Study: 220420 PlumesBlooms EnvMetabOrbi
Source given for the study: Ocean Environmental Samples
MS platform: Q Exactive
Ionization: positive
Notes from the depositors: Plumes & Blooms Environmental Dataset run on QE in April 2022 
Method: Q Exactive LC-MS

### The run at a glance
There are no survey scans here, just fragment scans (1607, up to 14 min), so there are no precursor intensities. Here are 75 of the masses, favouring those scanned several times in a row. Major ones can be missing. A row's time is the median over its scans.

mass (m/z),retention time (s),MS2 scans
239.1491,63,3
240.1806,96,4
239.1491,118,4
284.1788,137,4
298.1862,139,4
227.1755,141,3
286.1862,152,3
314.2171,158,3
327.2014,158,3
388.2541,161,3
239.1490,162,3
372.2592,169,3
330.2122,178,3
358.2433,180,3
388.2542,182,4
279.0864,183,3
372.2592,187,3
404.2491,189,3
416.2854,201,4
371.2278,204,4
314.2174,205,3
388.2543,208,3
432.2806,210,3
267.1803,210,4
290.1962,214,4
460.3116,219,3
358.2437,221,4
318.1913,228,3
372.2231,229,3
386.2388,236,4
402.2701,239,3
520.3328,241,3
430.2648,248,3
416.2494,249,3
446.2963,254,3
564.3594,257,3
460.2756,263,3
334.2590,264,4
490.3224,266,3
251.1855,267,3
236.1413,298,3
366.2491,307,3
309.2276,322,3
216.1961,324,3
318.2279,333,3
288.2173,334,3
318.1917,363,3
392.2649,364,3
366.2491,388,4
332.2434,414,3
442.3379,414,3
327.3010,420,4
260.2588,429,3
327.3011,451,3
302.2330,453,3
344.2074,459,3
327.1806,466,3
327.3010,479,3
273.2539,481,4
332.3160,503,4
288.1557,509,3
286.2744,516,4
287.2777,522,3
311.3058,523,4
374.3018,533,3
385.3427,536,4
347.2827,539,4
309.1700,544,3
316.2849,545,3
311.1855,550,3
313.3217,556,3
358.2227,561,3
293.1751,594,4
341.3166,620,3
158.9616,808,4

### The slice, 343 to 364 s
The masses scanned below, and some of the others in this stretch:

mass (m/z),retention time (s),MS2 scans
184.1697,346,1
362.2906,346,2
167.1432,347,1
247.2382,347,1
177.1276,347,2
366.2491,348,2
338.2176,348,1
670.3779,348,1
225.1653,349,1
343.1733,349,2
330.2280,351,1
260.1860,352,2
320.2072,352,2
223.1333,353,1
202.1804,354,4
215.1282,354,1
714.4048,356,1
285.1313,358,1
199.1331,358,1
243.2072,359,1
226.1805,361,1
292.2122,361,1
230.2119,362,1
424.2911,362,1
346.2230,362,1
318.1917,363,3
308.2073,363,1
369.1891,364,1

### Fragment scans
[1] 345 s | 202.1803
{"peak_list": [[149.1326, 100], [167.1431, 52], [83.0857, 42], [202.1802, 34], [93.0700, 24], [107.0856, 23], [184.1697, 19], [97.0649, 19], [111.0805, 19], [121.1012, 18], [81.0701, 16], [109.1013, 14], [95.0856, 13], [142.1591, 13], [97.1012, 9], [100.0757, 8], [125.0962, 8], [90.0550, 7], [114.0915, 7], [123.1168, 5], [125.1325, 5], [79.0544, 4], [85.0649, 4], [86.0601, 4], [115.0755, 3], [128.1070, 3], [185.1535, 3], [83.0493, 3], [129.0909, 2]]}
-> The ion is C11H24NO2+.
Fragment ions: 79.0544 C6H7+; 81.0701 C6H9+; 83.0857 C6H11+; 85.0649 C5H9O+; 90.0550 C3H8NO2+; 93.0700 C7H9+; 95.0856 C7H11+; 97.0649 C6H9O+; 97.1012 C7H13+; 100.0757 C5H10NO+; 107.0856 C8H11+; 109.1013 C8H13+; 111.0805 C7H11O+; 114.0915 C6H12NO+ (C5H12O lost); 121.1012 C9H13+; 123.1168 C9H15+; 125.0962 C8H13O+; 125.1325 C9H17+ (C2H7NO2 lost); 142.1591 C9H20N+ (C2H4O2 lost); 149.1326 C11H17+ (2 H2O + NH3 lost); 167.1431 C11H19O+ (H2O + NH3 lost); 184.1697 C11H22NO+ (H2O lost); 202.1802 C11H24NO2+ (precursor)

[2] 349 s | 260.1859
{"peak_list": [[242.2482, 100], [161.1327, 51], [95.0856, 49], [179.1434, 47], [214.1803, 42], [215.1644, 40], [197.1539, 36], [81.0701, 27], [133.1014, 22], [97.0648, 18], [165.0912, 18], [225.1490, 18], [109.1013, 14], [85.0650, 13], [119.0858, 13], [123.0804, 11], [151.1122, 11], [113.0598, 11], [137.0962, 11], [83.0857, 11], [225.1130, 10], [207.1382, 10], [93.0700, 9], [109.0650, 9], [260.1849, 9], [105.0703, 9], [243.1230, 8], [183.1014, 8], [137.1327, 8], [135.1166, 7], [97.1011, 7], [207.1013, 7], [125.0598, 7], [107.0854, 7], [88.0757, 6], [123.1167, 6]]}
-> The ion is C13H26NO4+.
Fragment ions: 81.0701 C6H9+; 83.0857 C6H11+; 85.0650 C5H9O+; 93.0700 C7H9+; 95.0856 C7H11+; 97.0648 C6H9O+; 97.1011 C7H13+; 105.0703 C8H9+; 107.0854 C8H11+; 109.0650 C7H9O+; 109.1013 C8H13+; 113.0598 C6H9O2+; 119.0858 C9H11+; 123.0804 C8H11O+; 123.1167 C9H15+; 125.0598 C7H9O2+; 133.1014 C10H13+; 135.1166 C10H15+; 137.0962 C9H13O+; 137.1327 C10H17+; 151.1122 C10H15O+; 161.1327 C12H17+; 165.0912 C10H13O2+; 179.1434 C12H19O+; 183.1014 C10H15O3+; 197.1539 C12H21O2+ (CH5NO2 lost); 207.1382 C13H19O2+ (2 H2O + NH3 lost); 214.1803 C12H24NO2+ (CH2O2 lost); 215.1644 C12H23O3+ (CH3NO lost); 225.1490 C13H21O3+ (H2O + NH3 lost); 260.1849 C13H26NO4+ (precursor)

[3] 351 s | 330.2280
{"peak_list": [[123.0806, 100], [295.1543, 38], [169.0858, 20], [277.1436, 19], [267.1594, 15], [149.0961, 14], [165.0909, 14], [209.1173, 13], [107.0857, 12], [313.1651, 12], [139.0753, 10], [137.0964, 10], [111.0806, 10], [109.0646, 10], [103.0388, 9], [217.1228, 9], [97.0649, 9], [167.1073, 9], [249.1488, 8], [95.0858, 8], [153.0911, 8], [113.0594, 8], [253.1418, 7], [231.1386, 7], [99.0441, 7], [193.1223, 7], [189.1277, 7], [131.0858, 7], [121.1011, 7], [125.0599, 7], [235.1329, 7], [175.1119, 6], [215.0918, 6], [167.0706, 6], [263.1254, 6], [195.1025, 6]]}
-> C17H32NO5+; most likely C17H28O5 as [M+NH4]+. No structure assigned.
Fragment ions: 95.0858 C7H11+; 97.0649 C6H9O+; 99.0441 C5H7O2+; 103.0388 C4H7O3+; 107.0857 C8H11+; 109.0646 C7H9O+; 111.0806 C7H11O+; 113.0594 C6H9O2+; 121.1011 C9H13+; 123.0806 C8H11O+; 125.0599 C7H9O2+; 131.0858 C10H11+; 137.0964 C9H13O+; 139.0753 C8H11O2+; 149.0961 C10H13O+; 153.0911 C9H13O2+; 165.0909 C10H13O2+; 167.0706 C9H11O3+; 167.1073 C10H15O2+; 169.0858 C9H13O3+; 175.1119 C12H15O+; 215.0918 C10H15O5+; 217.1228 C14H17O2+; 231.1386 C15H19O2+; 235.1329 C14H19O3+; 249.1488 C15H21O3+; 267.1594 C15H23O4+

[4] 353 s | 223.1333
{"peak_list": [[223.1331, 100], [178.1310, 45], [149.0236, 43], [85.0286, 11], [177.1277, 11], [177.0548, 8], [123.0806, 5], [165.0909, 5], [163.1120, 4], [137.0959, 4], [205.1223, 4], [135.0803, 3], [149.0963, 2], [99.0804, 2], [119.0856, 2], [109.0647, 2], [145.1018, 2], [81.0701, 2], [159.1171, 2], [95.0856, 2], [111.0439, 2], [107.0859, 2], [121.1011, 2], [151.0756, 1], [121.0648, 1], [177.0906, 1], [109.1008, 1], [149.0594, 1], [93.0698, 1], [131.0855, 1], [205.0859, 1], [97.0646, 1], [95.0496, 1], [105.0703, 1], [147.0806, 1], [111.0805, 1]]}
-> The ion is C13H19O3+.

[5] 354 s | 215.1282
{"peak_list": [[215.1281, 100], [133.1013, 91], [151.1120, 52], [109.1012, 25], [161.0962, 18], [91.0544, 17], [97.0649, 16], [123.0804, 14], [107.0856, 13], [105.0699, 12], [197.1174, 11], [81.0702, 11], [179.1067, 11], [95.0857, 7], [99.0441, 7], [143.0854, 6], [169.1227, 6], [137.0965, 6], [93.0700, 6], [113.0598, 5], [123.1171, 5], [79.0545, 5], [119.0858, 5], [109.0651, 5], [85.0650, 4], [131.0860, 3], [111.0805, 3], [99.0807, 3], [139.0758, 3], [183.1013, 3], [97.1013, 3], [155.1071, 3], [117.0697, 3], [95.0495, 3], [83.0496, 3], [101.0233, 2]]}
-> A weak lead: FA 11:2;O2, C11H18O4, [M+H]+.
Fragment ions: 79.0545 C6H7+; 81.0702 C6H9+; 85.0650 C5H9O+; 91.0544 C7H7+; 93.0700 C7H9+; 95.0857 C7H11+; 97.0649 C6H9O+; 99.0441 C5H7O2+; 105.0699 C8H9+; 107.0856 C8H11+; 109.0651 C7H9O+; 109.1012 C8H13+; 113.0598 C6H9O2+; 119.0858 C9H11+; 123.0804 C8H11O+ (C3H8O3 lost); 123.1171 C9H15+ (C2H4O4 lost); 133.1013 C10H13+; 137.0965 C9H13O+ (C2H6O3 lost); 143.0854 C11H11+; 151.1120 C10H15O+ (CH2O2 + H2O lost); 161.0962 C11H13O+ (3 H2O lost); 169.1227 C10H17O2+ (CH2O2 lost); 179.1067 C11H15O2+ (2 H2O lost); 197.1174 C11H17O3+ (H2O lost); 215.1281 C11H19O4+ (precursor)

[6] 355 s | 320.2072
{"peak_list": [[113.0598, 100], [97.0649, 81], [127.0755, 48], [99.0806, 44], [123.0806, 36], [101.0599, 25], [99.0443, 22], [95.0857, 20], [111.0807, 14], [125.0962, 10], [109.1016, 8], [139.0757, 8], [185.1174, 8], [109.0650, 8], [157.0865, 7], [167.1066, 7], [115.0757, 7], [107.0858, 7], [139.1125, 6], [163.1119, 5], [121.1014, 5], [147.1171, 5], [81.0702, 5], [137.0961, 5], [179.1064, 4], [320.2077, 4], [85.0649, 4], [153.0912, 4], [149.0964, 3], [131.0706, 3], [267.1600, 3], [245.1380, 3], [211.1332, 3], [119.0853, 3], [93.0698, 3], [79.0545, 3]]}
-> The ion is C15H30NO6+.
Fragment ions: 81.0702 C6H9+; 95.0857 C7H11+; 97.0649 C6H9O+; 99.0443 C5H7O2+; 99.0806 C6H11O+; 101.0599 C5H9O2+; 107.0858 C8H11+; 109.0650 C7H9O+; 109.1016 C8H13+; 111.0807 C7H11O+; 113.0598 C6H9O2+; 115.0757 C6H11O2+; 121.1014 C9H13+; 123.0806 C8H11O+; 125.0962 C8H13O+; 127.0755 C7H11O2+; 137.0961 C9H13O+; 139.0757 C8H11O2+; 139.1125 C9H15O+; 147.1171 C11H15+; 157.0865 C8H13O3+; 163.1119 C11H15O+; 167.1066 C10H15O2+; 185.1174 C10H17O3+; 320.2077 C15H30NO6+ (precursor)

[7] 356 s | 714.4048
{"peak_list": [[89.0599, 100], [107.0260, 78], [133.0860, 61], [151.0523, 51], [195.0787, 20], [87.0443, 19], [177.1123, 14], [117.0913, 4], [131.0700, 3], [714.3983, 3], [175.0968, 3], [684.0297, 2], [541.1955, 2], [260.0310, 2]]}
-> Likely OCCOCCOCCOCCOCCOCCOCCOCCOCCOCCOCCOCCOCCOCCOCCCl (C30H61ClO15, [M+NH4]+). Likely class: Organooxygen compounds.
Fragment ions: 87.0443 C4H7O2+; 89.0599 C4H9O2+ from *CCOCCO; 107.0260 C4H8ClO+ from *CCOCCCl; 133.0860 C6H13O3+ from *CCOCCOCCO; 151.0523 C6H12ClO2+ from *CCOCCOCCCl; 177.1123 C8H17O4+ from *CCOCCOCCOCCO; 195.0787 C8H16ClO3+ from *CCOCCOCCOCCCl; 714.3983 C30H65ClNO15+ (precursor)
Candidates for C30H61ClO15 [M+NH4]+, with the chance of each: OCCOCCOCCOCCOCCOCCOCCOCCOCCOCCOCCOCCOCCOCCOCCCl: 72%; something else: 28%

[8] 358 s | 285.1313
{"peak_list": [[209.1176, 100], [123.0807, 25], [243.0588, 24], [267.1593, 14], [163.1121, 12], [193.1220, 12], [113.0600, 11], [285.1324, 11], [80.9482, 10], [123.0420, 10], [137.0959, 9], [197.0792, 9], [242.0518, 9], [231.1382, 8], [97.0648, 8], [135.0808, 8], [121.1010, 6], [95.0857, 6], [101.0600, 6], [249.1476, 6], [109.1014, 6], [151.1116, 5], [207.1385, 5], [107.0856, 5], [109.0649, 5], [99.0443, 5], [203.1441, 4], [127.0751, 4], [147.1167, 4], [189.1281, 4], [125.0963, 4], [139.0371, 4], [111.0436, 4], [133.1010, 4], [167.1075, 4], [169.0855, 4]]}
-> Best ion formula, uncertain: C12H22NaO6+.
Fragment ions: 95.0857 C7H11+; 97.0648 C6H9O+; 99.0443 C5H7O2+; 101.0600 C5H9O2+; 107.0856 C8H11+; 109.0649 C7H9O+; 109.1014 C8H13+; 111.0436 C6H7O2+; 113.0600 C6H9O2+; 121.1010 C9H13+; 123.0420 C5H8NaO2+; 123.0807 C8H11O+; 125.0963 C8H13O+; 127.0751 C7H11O2+; 133.1010 C10H13+; 135.0808 C9H11O+; 137.0959 C9H13O+; 139.0371 C5H8NaO3+; 147.1167 C11H15+; 151.1116 C10H15O+; 163.1121 C11H15O+; 193.1220 C12H17O2+; 197.0792 C8H14NaO4+ (C4H8O2 lost); 209.1176 C12H17O3+; 285.1324 C12H22NaO6+ (precursor)

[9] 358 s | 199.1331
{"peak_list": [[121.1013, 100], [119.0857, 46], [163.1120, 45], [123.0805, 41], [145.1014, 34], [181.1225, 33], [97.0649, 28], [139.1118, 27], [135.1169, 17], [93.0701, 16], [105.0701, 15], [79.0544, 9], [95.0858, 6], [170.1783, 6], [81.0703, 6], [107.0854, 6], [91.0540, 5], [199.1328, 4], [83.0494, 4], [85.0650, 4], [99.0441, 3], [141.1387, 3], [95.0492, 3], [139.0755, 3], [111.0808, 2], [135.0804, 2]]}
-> C11H19O3+; most likely C11H18O3 as [M+H]+. No structure assigned.
Fragment ions: 79.0544 C6H7+; 81.0703 C6H9+; 91.0540 C7H7+; 93.0701 C7H9+; 95.0858 C7H11+; 97.0649 C6H9O+; 105.0701 C8H9+; 107.0854 C8H11+ (C3H8O3 lost); 119.0857 C9H11+; 121.1013 C9H13+ (C2H6O3 lost); 123.0805 C8H11O+ (C3H8O2 lost); 135.1169 C10H15+ (CH2O2 + H2O lost); 139.1118 C9H15O+ (C2H4O2 lost); 145.1014 C11H13+ (3 H2O lost); 163.1120 C11H15O+ (2 H2O lost); 181.1225 C11H17O2+ (H2O lost); 199.1328 C11H19O3+ (precursor)

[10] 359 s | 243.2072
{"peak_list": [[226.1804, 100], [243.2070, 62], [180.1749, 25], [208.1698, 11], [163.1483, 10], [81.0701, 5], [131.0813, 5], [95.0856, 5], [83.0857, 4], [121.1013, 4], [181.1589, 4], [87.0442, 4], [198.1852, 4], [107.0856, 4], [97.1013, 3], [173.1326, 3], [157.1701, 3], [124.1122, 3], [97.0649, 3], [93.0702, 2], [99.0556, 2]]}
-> C13H27N2O2+; most likely C13H26N2O2 as [M+H]+. No structure assigned. Likely class: Fatty Acyls.
Fragment ions: 81.0701 C6H9+; 83.0857 C6H11+; 95.0856 C7H11+; 121.1013 C9H13+; 131.0813 C5H11N2O2+; 163.1483 C12H19+; 180.1749 C12H22N+ (CH5NO2 lost); 208.1698 C13H22NO+ (H2O + NH3 lost); 226.1804 C13H24NO2+ (NH3 lost); 243.2070 C13H27N2O2+ (precursor)
Candidates for C13H26N2O2 [M+H]+, with the chance of each: tridecanediamide, NC(=O)CCCCCCCCCCCC(N)=O: 39%; something else: 61%

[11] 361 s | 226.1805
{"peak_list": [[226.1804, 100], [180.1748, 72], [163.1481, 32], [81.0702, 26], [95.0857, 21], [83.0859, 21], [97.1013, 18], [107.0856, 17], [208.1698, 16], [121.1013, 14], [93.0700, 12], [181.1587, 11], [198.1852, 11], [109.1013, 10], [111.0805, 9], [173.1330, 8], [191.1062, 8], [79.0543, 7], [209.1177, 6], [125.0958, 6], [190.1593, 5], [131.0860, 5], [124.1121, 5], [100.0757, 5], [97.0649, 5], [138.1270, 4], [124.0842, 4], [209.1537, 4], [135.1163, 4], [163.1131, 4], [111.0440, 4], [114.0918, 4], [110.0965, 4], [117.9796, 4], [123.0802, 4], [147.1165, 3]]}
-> Comes out with scan 10, and together they fit one molecule, C13H26N2O2, as [M+H]+ there and [M+H-NH3]+ here. The ion is then C13H24NO2+.
Fragment ions: 79.0543 C6H7+; 81.0702 C6H9+; 83.0859 C6H11+; 93.0700 C7H9+; 95.0857 C7H11+; 97.0649 C6H9O+; 97.1013 C7H13+; 100.0757 C5H10NO+; 107.0856 C8H11+; 109.1013 C8H13+; 110.0965 C7H12N+; 111.0440 C6H7O2+; 111.0805 C7H11O+; 114.0918 C6H12NO+; 121.1013 C9H13+; 123.0802 C8H11O+; 124.1121 C8H14N+; 125.0958 C8H13O+; 131.0860 C10H11+; 135.1163 C10H15+ (C3H9NO2 lost); 138.1270 C9H16N+ (C4H8O2 lost); 147.1165 C11H15+; 163.1481 C12H19+ (CH5NO2 lost); 173.1330 C13H17+ (2 H2O + NH3 lost); 180.1748 C12H22N+ (CH2O2 lost); 181.1587 C12H21O+ (CH3NO lost); 190.1593 C13H20N+ (2 H2O lost); 198.1852 C12H24NO+ (CO lost); 208.1698 C13H22NO+ (H2O lost); 209.1537 C13H21O2+ (NH3 lost); 226.1804 C13H24NO2+ (precursor)

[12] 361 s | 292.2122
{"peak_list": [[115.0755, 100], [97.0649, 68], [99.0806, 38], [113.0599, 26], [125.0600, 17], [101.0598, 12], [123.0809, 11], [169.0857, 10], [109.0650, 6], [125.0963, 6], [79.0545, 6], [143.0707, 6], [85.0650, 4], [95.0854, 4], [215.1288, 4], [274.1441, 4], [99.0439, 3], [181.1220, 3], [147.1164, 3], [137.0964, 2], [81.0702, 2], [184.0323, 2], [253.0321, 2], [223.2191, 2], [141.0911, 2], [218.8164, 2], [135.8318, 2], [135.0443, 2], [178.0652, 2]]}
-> Best ion formula, uncertain: C14H30NO5+.
Fragment ions: 79.0545 C6H7+; 85.0650 C5H9O+; 95.0854 C7H11+; 97.0649 C6H9O+; 99.0806 C6H11O+; 101.0598 C5H9O2+; 109.0650 C7H9O+; 113.0599 C6H9O2+; 115.0755 C6H11O2+; 123.0809 C8H11O+; 125.0600 C7H9O2+; 125.0963 C8H13O+; 143.0707 C7H11O3+; 215.1288 C11H19O4+

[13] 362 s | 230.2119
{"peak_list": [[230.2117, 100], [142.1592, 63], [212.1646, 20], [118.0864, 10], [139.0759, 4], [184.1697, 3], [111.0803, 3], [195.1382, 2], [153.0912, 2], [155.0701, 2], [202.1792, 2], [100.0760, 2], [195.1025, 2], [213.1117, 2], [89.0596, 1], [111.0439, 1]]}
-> C13H28NO2+; most likely C13H27NO2 as [M+H]+. No structure assigned.
Fragment ions: 111.0803 C7H11O+; 118.0864 C5H12NO2+; 142.1592 C9H20N+ (C4H8O2 lost); 184.1697 C11H22NO+ (C2H6O lost); 230.2117 C13H28NO2+ (precursor)

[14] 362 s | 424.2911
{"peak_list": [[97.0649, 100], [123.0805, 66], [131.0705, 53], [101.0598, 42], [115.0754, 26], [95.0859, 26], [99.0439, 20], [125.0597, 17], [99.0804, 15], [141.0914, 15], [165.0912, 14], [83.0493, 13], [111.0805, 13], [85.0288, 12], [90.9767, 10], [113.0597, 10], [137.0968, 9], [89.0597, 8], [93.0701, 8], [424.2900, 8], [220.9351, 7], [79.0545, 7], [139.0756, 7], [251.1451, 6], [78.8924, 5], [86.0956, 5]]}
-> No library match. Candidate ion formulas, none certain: C20H42NO8+, score 0.77. The first would be C20H38O8 as [M+NH4]+. Assuming C20H42NO8+: assigned product ions: 165.0912 C10H13O2+, 141.0914 C8H13O2+, 139.0756 C8H11O2+, 137.0968 C9H13O+, 131.0705 C6H11O3+, 125.0597 C7H9O2+, 123.0805 C8H11O+, 115.0754 C6H11O2+, 113.0597 C6H9O2+, 111.0805 C7H11O+, 101.0598 C5H9O2+, 99.0804 C6H11O+, 99.0439 C5H7O2+, 97.0649 C6H9O+, 95.0859 C7H11+, 93.0701 C7H9+, 89.0597 C4H9O2+, 85.0288 C4H5O2+, 83.0493 C5H7O+, 79.0545 C6H7+.

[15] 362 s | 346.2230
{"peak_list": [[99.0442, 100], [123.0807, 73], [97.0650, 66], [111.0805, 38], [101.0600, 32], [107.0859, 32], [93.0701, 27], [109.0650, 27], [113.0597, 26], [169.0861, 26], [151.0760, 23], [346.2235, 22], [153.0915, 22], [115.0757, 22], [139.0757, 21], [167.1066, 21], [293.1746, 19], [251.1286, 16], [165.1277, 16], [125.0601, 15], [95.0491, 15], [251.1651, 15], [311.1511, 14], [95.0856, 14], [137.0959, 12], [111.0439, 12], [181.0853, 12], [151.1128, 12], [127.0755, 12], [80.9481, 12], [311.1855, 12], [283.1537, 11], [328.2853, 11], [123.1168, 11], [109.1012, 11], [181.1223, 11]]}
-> The ion is C17H32NO6+.
Fragment ions: 93.0701 C7H9+; 95.0491 C6H7O+; 95.0856 C7H11+; 97.0650 C6H9O+; 99.0442 C5H7O2+; 101.0600 C5H9O2+; 107.0859 C8H11+; 109.0650 C7H9O+; 109.1012 C8H13+; 111.0439 C6H7O2+; 111.0805 C7H11O+; 113.0597 C6H9O2+; 115.0757 C6H11O2+; 123.0807 C8H11O+; 123.1168 C9H15+; 125.0601 C7H9O2+; 127.0755 C7H11O2+; 137.0959 C9H13O+; 139.0757 C8H11O2+; 151.0760 C9H11O2+; 151.1128 C10H15O+; 153.0915 C9H13O2+; 165.1277 C11H17O+; 167.1066 C10H15O2+; 169.0861 C9H13O3+; 181.0853 C10H13O3+; 181.1223 C11H17O2+; 251.1286 C14H19O4+; 251.1651 C15H23O3+; 283.1537 C15H23O5+; 293.1746 C17H25O4+ (2 H2O + NH3 lost); 311.1855 C17H27O5+ (H2O + NH3 lost); 346.2235 C17H32NO6+ (precursor)

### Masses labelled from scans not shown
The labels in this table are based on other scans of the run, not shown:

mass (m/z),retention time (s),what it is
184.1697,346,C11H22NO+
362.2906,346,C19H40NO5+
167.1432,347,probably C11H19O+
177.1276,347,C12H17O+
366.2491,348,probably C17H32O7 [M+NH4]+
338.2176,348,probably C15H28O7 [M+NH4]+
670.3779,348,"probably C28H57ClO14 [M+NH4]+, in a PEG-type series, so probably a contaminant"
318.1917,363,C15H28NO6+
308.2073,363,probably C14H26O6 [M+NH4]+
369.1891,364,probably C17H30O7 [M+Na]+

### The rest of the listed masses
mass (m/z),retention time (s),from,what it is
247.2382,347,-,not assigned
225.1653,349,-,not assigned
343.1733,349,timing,probably [M+Na]+ of the molecule that gives 338.2176 (C15H28O7)
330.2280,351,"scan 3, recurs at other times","probably C17H28O5 [M+NH4]+ (perhaps background, or a peak's tail)"
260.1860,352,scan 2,C13H26NO4+
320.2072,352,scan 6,C15H30NO6+
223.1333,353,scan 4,probably C13H19O3+
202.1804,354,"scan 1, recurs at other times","C11H24NO2+ (perhaps background, or a peak's tail)"
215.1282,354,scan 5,"tentatively FA 11:2;O2, C11H18O4 [M+H]+"
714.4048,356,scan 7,"likely OCCOCCOCCOCCOCCOCCOCCOCCOCCOCCOCCOCCOCCOCCOCCCl, C30H61ClO15 [M+NH4]+, usually a lab contaminant"
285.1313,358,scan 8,tentatively C12H22NaO6+
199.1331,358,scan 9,probably C11H18O3 [M+H]+
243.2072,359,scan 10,probably C13H26N2O2 [M+H]+
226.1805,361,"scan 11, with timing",probably [M+H-NH3]+ of the molecule that gives 243.2072 (C13H26N2O2)
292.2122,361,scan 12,tentatively C14H30NO5+
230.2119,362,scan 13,probably C13H27NO2 [M+H]+
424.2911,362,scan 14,not assigned
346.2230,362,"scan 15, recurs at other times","C17H32NO6+ (perhaps background, or a peak's tail)"

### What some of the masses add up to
- At 348 s, 2 masses probably come from one molecule, C15H28O7: 338.2176 [M+NH4]+ and 343.1733 [M+Na]+.
- At 359 s, 2 masses probably come from one molecule, C13H26N2O2: 243.2072 [M+H]+ and 226.1805 [M+H-NH3]+.